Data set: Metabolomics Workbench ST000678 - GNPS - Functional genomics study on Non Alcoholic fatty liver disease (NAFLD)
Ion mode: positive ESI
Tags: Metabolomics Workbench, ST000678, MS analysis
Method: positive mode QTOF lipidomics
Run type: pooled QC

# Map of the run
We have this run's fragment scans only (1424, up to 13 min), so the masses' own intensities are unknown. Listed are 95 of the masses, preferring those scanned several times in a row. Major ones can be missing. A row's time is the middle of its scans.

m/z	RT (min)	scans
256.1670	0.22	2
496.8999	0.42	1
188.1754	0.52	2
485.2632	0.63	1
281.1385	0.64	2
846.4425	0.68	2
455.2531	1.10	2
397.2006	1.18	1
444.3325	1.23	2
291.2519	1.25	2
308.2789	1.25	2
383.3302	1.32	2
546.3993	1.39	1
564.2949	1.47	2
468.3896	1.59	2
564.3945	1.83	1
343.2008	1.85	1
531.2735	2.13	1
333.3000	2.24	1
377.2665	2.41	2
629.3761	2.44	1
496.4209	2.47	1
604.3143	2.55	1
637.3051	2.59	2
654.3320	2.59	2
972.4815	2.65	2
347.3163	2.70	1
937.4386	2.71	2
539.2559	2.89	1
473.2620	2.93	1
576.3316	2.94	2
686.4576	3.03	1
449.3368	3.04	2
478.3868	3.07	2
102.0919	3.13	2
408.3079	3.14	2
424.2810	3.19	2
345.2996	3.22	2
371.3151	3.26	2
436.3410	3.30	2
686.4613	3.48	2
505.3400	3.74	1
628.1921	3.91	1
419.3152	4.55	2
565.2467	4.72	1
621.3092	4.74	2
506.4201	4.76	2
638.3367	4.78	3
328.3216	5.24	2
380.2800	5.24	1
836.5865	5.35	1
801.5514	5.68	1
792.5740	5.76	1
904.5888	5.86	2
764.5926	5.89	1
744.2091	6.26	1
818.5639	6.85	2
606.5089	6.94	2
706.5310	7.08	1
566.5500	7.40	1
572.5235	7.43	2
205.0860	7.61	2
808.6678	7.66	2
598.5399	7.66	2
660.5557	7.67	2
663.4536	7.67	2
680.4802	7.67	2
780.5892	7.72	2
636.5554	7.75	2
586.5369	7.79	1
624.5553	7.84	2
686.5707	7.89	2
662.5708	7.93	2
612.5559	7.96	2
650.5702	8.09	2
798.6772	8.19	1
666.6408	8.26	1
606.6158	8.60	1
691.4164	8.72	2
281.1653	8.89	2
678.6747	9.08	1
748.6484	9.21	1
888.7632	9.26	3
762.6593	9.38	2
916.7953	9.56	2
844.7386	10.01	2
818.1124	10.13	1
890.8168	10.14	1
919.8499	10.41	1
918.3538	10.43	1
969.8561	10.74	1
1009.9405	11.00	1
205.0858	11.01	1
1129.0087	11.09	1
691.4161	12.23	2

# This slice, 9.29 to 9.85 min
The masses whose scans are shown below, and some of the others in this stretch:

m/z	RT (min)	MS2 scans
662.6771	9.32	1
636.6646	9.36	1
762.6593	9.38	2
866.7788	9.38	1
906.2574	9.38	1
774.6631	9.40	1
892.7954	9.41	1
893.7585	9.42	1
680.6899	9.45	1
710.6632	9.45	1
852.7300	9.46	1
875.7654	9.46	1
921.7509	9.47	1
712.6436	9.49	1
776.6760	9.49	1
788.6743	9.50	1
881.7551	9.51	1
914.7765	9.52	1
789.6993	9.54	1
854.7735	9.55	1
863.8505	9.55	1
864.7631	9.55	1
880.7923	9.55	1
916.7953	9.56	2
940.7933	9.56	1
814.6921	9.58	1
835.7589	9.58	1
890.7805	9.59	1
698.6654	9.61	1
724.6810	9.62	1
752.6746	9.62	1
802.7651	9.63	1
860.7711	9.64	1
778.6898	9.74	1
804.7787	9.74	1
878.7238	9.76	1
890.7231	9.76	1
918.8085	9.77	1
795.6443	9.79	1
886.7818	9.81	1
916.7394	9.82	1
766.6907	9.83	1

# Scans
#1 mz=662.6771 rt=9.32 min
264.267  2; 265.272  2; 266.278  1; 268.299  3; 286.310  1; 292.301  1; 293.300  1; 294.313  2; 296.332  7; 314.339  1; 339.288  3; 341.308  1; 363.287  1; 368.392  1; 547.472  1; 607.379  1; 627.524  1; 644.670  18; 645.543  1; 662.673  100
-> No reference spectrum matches. Ranked ion formulas (unconfirmed): C44H88NO2+ 0.89. Under C44H88NO2+: peaks explained: 644.670 C44H86NO+, 296.332 C20H42N+, 292.301 C20H38N+, 268.299 C18H38N+, 264.267 C18H34N+.

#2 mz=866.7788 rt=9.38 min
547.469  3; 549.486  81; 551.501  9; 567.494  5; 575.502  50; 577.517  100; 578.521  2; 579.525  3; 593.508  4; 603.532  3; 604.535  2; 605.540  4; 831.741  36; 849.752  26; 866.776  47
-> C53H104NO7+; most likely C53H100O7 as [M+NH4]+. No structure assigned.
Fragment ions: 549.486 C35H65O4+ | 551.501 C35H67O4+ | 577.517 C37H69O4+ | 831.741 C53H99O6+ (loss of H2O + NH3) | 849.752 C53H101O7+ (loss of NH3) | 866.776 precursor

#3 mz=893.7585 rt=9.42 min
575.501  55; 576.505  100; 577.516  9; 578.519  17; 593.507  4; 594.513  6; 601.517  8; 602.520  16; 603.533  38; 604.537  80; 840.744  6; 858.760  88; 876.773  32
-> Tentative composition C56H102NaO6+.

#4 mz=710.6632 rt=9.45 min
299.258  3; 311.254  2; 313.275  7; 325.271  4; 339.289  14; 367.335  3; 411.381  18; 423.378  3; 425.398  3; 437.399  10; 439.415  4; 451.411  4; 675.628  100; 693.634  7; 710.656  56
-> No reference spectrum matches. Ranked ion formulas (unconfirmed): C44H88NO5+ 0.90. Top candidate: [M+NH4]+ of C44H84O5. Under C44H88NO5+: fragments: 675.628 C44H83O4+, 439.415 C28H55O3+, 437.399 C28H53O3+, 411.381 C26H51O3+, 339.289 C21H39O3+, 313.275 C19H37O3+. Neutral losses: H2O + NH3 to 675.628.

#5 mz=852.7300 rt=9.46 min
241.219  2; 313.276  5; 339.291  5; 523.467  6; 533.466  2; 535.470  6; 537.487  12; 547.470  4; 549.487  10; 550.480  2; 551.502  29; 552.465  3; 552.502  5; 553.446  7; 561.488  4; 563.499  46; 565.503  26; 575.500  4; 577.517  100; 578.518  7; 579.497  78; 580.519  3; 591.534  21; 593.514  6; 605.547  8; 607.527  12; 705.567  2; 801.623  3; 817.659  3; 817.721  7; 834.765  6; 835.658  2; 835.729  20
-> Tentative composition C51H98NO8+. A better scan would help confirm this.
Fragment ions: 339.291 C21H39O3+ | 535.470 C34H63O4+ | 537.487 C34H65O4+ | 549.487 C35H65O4+ | 551.502 C35H67O4+ | 553.446 C33H61O6+ | 561.488 C36H65O4+ | 575.500 C37H67O4+ | 577.517 C37H69O4+ | 579.497 C36H67O5+ | 591.534 C38H71O4+ | 593.514 C37H69O5+ | 605.547 C39H73O4+ | 607.527 C38H71O5+ | 835.729 C51H97NO7+•

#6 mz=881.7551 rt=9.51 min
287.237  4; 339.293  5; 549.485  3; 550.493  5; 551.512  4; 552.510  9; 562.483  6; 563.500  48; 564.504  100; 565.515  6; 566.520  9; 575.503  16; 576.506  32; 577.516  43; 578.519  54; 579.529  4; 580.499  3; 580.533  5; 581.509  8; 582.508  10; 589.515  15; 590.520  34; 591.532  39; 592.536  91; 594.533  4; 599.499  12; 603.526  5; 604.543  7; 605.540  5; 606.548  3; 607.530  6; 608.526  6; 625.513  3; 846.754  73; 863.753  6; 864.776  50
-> Tentative composition C55H102NaO6+. This ion alone may not settle the call.

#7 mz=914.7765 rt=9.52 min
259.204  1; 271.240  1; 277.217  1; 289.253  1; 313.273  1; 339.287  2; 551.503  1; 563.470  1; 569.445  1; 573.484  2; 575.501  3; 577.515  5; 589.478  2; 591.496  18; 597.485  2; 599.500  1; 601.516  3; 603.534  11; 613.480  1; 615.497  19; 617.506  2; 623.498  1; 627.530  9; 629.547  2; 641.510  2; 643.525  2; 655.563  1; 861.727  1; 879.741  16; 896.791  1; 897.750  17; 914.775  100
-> Tentative composition C57H104NO7+.
Fragment ions: 289.253 C20H33O+ | 313.273 C19H37O3+ | 575.501 C37H67O4+ | 577.515 C37H69O4+ | 591.496 C37H67O5+ | 597.485 C39H65O4+ | 599.500 C39H67O4+ | 601.516 C39H69O4+ | 603.534 C39H71O4+ | 613.480 C39H65O5+ | 615.497 C39H67O5+ | 629.547 C41H73O4+ | 641.510 C41H69O5+ | 879.741 C57H99O6+ (loss of H2O + NH3) | 897.750 C57H101O7+ (loss of NH3) | 914.775 precursor

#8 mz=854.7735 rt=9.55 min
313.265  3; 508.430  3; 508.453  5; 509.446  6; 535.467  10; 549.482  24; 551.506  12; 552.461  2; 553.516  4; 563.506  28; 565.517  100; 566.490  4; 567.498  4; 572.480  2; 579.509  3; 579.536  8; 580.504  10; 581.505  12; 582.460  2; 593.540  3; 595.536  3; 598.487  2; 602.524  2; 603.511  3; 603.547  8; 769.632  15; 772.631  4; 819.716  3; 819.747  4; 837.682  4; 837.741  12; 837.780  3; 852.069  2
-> Tentative composition C52H102NO7+. What was isolated is the M+2 isotope of that ion.

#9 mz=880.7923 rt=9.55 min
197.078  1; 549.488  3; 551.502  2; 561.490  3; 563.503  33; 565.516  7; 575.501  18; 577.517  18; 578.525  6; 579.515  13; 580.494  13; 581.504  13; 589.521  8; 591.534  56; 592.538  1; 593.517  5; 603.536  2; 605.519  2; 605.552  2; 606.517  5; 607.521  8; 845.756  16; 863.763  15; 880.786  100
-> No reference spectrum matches. No confident formula. Neutral losses: NH3 to 863.763, H2O + NH3 to 845.756.

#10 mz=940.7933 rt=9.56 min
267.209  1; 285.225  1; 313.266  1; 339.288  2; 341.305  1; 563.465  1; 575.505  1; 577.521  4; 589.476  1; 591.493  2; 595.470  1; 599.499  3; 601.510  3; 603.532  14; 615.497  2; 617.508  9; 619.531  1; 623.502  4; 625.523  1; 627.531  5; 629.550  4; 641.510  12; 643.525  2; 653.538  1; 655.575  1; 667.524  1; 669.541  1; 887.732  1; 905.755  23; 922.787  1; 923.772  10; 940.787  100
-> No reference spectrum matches. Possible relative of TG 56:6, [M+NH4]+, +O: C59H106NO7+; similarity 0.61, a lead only. No confident formula. Neutral losses: H2O + NH3 to 905.755.

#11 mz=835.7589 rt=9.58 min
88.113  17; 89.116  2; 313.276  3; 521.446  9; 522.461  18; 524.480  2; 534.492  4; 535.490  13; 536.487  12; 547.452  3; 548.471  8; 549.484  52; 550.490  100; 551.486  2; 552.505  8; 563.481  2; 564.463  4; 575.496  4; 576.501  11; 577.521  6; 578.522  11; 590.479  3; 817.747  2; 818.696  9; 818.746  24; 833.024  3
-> Tentative composition C52H100NO6+. What was isolated is the M+1 isotope of that ion.

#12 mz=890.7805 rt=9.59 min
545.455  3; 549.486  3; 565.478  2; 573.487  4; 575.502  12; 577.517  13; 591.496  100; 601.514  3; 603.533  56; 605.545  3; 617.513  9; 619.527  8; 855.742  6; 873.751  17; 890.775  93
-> Tentative composition C55H104NO7+.
Fragment ions: 575.502 C37H67O4+ | 577.517 C37H69O4+ | 591.496 C37H67O5+ | 603.533 C39H71O4+ | 617.513 C39H69O5+ | 619.527 C39H71O5+ | 855.742 C55H99O6+ (loss of H2O + NH3) | 873.751 C55H101O7+ (loss of NH3) | 890.775 precursor

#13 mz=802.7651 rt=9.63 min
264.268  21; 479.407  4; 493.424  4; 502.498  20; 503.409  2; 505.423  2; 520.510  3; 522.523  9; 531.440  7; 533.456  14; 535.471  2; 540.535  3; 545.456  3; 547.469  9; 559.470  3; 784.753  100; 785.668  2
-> C52H100NO4+; most likely C52H99NO4 as [M+H]+. No structure assigned.
Candidates for C52H99NO4 [M+H]+, with the chance of each: CCCCCCCCC=CCCCCCCCC(=O)OCC(NC(=O)CCCCCCCCCCCCCCC)C(O)C=CCCCCCCCCCCCCC: 0.37 | CCCCCCCCC=CCCCCCCCC(=O)NC(COC(=O)CCCCCCCCCCCCCCC)C(O)C=CCCCCCCCCCCCCC: 0.06 | none of these: 0.57
Fragment ions: 264.268 C18H34N+ | 502.498 C34H64NO+ | 522.523 C34H68NO2+ | 533.456 C34H61O4+ | 547.469 C35H63O4+ | 784.753 C52H98NO3+ (loss of H2O)

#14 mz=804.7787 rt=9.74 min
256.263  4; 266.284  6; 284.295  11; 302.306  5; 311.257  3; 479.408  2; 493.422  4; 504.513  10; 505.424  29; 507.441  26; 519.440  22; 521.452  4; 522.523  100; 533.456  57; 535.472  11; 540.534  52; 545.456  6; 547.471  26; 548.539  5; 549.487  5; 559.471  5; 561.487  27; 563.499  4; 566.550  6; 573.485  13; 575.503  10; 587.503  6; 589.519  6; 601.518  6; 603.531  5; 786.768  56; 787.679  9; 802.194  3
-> Tentative composition C52H102NO4+.
Candidates for C52H101NO4 [M+H]+, with the chance of each: CCCCCCCCC=CCCCCCCCC(=O)OCC(NC(=O)CCCCCCCCCCCCCCC)C(O)CCCCCCCCCCCCCCC (in silico): 0.14 | none of these: 0.86
Fragment ions: 256.263 C16H34NO+ | 266.284 C18H36N+ | 284.295 C18H38NO+ | 302.306 C18H40NO2+ | 504.513 C34H66NO+ | 507.441 C32H59O4+ | 522.523 C34H68NO2+ | 535.472 C34H63O4+ | 540.534 C34H70NO3+ | 548.539 C36H70NO2+ | 549.487 C35H65O4+ | 566.550 C36H72NO3+ | 786.768 C52H100NO3+ (loss of H2O)

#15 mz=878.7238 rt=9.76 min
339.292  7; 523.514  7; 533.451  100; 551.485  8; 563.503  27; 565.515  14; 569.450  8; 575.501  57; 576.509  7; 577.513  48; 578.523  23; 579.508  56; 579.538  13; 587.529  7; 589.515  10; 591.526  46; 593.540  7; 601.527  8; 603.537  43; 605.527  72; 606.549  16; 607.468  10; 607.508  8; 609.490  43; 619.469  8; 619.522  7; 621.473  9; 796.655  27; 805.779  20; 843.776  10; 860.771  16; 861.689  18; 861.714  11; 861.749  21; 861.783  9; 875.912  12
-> Tentative composition C54H97NNaO6+. This ion alone may not settle the call.
Fragment ions: 533.451 C32H62NaO4+ | 565.515 C34H70NaO4+ | 576.509 C38H67NNaO+ | 577.513 C35H70NaO4+ | 579.508 C38H68NaO2+ | 579.538 C40H69NO+• | 589.515 C36H70NaO4+ | 603.537 C40H70NNaO+• | 607.468 C38H64NaO4+ | 609.490 C40H65O4+ | 619.469 C39H64NaO4+ | 861.689 C54H94NaO6+ (loss of NH3) | 861.714 C54H96NNaO5+•

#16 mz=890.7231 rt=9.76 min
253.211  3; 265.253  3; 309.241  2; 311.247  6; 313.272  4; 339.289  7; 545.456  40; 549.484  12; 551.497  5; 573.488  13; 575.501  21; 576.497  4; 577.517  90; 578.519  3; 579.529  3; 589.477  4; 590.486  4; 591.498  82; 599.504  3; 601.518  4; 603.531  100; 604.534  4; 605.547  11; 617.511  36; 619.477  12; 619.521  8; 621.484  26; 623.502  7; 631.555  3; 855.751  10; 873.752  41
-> Ion formula C57H96NO6+; adduct and structure open.
Fragment ions: 339.289 C21H39O3+ | 545.456 C35H61O4+ | 573.488 C37H65O4+ | 575.501 C37H67O4+ | 577.517 C37H69O4+ | 591.498 C37H67O5+ | 601.518 C39H69O4+ | 605.547 C39H73O4+ | 617.511 C39H69O5+ | 619.477 C37H65NO6+• | 621.484 C41H65O4+ | 623.502 C41H67O4+

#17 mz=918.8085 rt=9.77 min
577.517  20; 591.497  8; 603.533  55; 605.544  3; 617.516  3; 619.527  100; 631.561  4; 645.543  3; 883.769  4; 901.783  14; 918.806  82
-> Tentative composition C57H108NO7+.
Fragment ions: 577.517 C37H69O4+ | 591.497 C37H67O5+ | 603.533 C39H71O4+ | 619.527 C39H71O5+ | 901.783 C57H105O7+ (loss of NH3) | 918.806 precursor

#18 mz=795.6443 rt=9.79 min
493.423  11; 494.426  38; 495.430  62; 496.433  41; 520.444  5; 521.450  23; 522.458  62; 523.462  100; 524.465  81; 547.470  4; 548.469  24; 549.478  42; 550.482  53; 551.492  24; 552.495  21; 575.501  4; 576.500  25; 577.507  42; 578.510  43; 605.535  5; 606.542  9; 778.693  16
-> Ion formula C49H88NaO6+; adduct and structure open. This ion alone may not settle the call.

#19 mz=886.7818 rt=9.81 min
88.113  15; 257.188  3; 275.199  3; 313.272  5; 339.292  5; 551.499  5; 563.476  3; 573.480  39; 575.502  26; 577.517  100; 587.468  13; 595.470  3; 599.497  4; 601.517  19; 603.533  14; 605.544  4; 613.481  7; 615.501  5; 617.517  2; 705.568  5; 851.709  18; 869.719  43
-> Ion formula C56H104NO6+; adduct and structure open. A better scan would help confirm this.
Fragment ions: 575.502 C37H67O4+ | 577.517 C37H69O4+ | 587.468 C37H63O5+ | 601.517 C39H69O4+ | 603.533 C39H71O4+

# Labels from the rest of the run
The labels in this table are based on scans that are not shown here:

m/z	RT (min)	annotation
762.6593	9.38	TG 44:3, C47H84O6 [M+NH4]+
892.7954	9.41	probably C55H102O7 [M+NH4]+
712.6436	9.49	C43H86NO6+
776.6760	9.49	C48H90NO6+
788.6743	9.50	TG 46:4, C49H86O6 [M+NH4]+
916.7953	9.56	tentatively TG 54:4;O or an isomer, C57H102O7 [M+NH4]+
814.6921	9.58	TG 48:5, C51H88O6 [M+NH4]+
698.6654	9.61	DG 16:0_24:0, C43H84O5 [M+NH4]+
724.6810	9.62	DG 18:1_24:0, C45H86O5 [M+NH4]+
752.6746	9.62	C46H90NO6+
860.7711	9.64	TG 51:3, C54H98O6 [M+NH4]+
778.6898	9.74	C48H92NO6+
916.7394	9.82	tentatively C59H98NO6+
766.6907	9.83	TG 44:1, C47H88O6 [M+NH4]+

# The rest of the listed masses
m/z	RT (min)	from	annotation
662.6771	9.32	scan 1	not assigned
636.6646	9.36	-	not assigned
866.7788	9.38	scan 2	probably C53H100O7 [M+NH4]+
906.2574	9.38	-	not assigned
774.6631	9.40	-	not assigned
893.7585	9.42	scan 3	tentatively C56H102NaO6+
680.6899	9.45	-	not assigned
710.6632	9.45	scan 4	not assigned
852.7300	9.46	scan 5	tentatively C51H98NO8+
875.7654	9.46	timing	probably [M+H]+ of the molecule that gives 892.7954 (C55H102O7)
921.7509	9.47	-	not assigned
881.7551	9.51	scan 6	tentatively C55H102NaO6+
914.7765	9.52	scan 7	tentatively C57H104NO7+
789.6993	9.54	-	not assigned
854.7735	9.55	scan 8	perhaps an isotope peak of C52H102NO7+
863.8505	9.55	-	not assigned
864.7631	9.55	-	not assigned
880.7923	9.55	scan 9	not assigned
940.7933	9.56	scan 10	not assigned
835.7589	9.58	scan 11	perhaps an isotope peak of C52H100NO6+
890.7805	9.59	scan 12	tentatively C55H104NO7+
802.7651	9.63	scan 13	probably C52H99NO4 [M+H]+
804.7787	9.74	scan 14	tentatively C52H102NO4+
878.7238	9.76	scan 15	tentatively C54H97NNaO6+
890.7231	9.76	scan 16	C57H96NO6+
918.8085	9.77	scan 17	tentatively C57H108NO7+
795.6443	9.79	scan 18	probably C49H88NaO6+
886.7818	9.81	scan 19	probably C56H104NO6+

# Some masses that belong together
- At 9.41 min, 2 masses probably come from one molecule, C55H102O7: 892.7954 [M+NH4]+ and 875.7654 [M+H]+.